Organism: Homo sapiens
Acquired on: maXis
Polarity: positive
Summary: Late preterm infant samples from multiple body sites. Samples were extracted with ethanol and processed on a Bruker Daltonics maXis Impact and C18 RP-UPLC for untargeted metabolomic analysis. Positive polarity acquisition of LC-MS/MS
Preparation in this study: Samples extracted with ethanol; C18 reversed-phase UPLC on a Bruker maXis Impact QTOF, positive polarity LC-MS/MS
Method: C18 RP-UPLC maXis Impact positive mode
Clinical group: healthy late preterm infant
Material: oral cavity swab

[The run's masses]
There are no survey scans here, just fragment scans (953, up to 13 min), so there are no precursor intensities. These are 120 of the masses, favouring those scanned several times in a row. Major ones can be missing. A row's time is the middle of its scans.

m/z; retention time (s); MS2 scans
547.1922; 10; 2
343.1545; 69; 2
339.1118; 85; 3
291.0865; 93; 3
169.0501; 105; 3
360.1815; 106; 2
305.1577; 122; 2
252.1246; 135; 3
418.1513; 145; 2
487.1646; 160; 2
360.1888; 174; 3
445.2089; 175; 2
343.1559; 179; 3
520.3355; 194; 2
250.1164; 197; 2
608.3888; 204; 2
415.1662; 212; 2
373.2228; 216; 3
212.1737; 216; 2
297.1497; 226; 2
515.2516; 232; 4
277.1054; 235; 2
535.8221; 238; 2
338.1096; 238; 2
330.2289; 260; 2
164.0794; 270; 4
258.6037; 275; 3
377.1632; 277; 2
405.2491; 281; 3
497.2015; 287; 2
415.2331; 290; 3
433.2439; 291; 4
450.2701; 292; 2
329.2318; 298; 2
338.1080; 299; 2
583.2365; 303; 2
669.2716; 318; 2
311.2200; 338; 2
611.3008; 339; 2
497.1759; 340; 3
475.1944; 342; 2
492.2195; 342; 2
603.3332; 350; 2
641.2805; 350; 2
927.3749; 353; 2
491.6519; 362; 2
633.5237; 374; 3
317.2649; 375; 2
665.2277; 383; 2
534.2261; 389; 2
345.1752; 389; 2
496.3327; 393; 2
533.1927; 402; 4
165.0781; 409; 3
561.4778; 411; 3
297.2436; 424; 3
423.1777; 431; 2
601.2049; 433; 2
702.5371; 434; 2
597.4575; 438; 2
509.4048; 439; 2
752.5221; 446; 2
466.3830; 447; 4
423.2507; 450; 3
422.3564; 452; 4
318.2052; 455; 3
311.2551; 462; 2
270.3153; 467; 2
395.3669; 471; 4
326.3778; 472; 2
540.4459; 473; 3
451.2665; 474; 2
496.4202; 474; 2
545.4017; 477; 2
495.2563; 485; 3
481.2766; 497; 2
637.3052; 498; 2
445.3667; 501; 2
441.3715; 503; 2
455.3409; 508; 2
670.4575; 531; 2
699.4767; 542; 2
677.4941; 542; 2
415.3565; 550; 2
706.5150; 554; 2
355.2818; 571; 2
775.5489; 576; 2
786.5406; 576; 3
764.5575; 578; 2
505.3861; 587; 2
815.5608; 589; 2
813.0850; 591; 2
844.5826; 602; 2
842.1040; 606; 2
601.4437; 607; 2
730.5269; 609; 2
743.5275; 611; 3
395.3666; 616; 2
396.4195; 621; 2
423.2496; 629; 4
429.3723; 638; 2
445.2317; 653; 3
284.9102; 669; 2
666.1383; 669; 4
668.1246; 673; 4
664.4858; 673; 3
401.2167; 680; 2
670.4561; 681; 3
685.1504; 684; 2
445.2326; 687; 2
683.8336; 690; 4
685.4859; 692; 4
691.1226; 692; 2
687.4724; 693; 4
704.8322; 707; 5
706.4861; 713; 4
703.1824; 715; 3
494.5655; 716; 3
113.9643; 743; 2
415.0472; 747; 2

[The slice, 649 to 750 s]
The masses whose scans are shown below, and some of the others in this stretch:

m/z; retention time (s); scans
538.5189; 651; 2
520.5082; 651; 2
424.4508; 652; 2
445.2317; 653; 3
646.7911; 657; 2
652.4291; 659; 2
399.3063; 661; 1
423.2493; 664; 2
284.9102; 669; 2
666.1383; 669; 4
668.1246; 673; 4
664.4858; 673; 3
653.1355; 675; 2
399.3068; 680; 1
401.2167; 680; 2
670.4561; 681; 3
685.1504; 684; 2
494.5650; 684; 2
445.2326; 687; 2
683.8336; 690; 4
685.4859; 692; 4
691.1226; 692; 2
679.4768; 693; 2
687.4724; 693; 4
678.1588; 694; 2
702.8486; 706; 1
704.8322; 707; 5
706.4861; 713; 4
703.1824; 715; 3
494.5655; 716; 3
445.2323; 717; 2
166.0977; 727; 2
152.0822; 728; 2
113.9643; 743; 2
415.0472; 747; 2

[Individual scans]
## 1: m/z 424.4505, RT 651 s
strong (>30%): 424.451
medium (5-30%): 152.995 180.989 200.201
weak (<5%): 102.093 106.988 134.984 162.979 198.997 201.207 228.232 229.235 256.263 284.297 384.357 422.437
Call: The ion is C28H58NO+. This scan alone may not settle the call.

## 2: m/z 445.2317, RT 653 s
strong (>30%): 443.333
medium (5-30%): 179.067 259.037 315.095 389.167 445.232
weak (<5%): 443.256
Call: The ion is C20H39NaO7P+. This ion alone may not settle the call. Some main peaks are unassigned, so the spectrum may be mixed.

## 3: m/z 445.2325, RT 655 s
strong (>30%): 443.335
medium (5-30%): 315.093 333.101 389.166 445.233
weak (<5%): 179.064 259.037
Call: The ion is C20H39NaO7P+. This ion alone may not settle the call. Some main peaks are unassigned, so the spectrum may be mixed.

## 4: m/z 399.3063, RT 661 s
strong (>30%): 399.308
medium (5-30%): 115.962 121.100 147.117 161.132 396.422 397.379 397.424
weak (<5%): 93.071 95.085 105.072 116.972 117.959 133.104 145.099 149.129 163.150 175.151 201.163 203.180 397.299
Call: Small ions: 163.150 C12H19+, 93.071 C7H9+.

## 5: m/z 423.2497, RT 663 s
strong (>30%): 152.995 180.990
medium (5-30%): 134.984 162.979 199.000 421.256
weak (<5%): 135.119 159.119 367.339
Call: [M+H]+ of C20H39O7P; best candidate, uncertain: dibutyl 2-dibutoxyphosphorylbutanedioate, CCCCOC(=O)CC(C(=O)OCCCC)P(=O)(OCCCC)OCCCC. Estimated probability 0.63.
Peak formulas, by exact mass:
199.000 C4H8O7P+
180.990 C4H6O6P+
162.979 C4H4O5P+
159.119 C12H15+
152.995 C3H6O5P+
135.119 C10H15+
134.984 C3H4O4P+
Chance of each structure for C20H39O7P [M+H]+:
0.63 dibutyl 2-dibutoxyphosphorylbutanedioate, CCCCOC(=O)CC(C(=O)OCCCC)P(=O)(OCCCC)OCCCC
0.37 not listed

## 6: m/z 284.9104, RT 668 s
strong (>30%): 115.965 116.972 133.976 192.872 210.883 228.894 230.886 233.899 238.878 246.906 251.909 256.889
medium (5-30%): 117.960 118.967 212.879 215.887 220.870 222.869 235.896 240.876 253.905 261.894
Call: Reads as inorganic or metal-containing ion. Estimated probability 0.80.

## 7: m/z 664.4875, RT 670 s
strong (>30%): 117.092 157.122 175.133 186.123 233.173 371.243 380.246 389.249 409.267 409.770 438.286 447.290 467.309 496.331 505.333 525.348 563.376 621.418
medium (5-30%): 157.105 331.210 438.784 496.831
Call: Ion formula probably C35H71NO8P+. This ion alone may not settle the call. Estimated probability 0.53.
Peak formulas, by exact mass:
563.376 C29H56O8P+ (C6H15N lost)
505.333 C26H50O7P+ (C9H21NO lost)
447.290 C23H44O6P+
389.249 C20H38O5P+
175.133 C9H19O3+
157.122 C9H17O2+
117.092 C6H13O2+

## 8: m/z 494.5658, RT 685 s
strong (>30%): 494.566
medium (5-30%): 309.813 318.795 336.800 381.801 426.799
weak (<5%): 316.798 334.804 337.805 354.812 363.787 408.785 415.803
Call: Reads as inorganic or metal-containing ion. Estimated probability 0.80.

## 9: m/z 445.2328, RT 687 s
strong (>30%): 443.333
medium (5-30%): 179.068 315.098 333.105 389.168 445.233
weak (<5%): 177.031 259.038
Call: Ion formula probably C20H39NaO7P+. Some main peaks are unassigned, so the spectrum may be mixed.

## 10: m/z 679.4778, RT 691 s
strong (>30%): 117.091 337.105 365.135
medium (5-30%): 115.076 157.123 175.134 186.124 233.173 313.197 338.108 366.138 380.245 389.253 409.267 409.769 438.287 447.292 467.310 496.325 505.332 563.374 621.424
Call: Unknown.

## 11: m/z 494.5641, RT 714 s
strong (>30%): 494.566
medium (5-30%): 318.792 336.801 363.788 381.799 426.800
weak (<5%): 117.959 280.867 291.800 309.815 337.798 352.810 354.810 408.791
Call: Reads as inorganic or metal-containing ion. Estimated probability 0.80.

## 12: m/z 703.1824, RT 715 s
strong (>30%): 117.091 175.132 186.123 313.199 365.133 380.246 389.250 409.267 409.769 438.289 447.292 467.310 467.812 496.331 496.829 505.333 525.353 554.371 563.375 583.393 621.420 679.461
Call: No confident match or formula.

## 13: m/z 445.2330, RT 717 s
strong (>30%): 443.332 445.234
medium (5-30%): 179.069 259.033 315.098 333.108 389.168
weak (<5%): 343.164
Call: Ion formula probably C20H39NaO7P+. Some main peaks are unassigned, so the spectrum may be mixed.

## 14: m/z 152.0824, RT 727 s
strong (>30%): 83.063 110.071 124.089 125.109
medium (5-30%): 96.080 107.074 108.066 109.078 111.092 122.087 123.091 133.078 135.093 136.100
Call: The ion is C7H10N3O+.

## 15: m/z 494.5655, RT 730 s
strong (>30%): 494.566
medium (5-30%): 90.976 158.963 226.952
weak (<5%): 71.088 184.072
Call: Reads as inorganic or metal-containing ion. This scan alone may not settle the call. Estimated probability 0.57.

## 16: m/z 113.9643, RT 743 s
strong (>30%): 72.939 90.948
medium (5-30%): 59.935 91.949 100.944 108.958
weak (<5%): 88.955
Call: Reads as inorganic or metal-containing ion. Estimated probability 0.80.

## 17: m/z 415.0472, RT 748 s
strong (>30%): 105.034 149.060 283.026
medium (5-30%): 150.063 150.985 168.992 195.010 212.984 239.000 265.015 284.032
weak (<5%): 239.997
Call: Not annotated.

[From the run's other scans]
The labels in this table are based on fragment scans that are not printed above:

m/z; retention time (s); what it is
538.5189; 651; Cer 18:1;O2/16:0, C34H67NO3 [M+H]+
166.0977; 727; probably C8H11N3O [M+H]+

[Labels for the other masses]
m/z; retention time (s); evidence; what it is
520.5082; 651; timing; probably [M+H-H2O]+ of the molecule that gives 538.5189 (Cer 18:1;O2/16:0)
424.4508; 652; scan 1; probably C28H58NO+
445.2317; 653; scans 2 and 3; probably C20H39NaO7P+ (the spectrum may be mixed)
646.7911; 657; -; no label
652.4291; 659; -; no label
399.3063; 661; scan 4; no label
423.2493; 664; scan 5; tentatively dibutyl 2-dibutoxyphosphorylbutanedioate, C20H39O7P [M+H]+, usually a lab contaminant
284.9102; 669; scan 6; probably an inorganic or metal-containing ion
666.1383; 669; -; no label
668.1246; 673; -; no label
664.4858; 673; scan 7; tentatively C35H71NO8P+
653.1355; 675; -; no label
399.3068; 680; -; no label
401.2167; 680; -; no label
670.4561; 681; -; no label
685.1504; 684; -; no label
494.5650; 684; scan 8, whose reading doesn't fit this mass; no label
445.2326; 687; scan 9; tentatively C20H39NaO7P+ (the spectrum may be mixed)
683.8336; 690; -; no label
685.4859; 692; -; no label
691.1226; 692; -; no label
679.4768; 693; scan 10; no label
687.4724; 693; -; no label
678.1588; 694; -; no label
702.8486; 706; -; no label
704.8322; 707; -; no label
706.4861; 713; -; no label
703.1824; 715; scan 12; no label
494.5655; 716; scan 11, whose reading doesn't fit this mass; no label
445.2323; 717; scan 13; tentatively C20H39NaO7P+ (the spectrum may be mixed)
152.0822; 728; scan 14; probably C7H10N3O+
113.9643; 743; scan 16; probably an inorganic or metal-containing ion
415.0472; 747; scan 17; no label

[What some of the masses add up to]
- At 651 s, 2 masses probably come from one molecule, Cer 18:1;O2/16:0 (C34H67NO3): 538.5189 [M+H]+ and 520.5082 [M+H-H2O]+.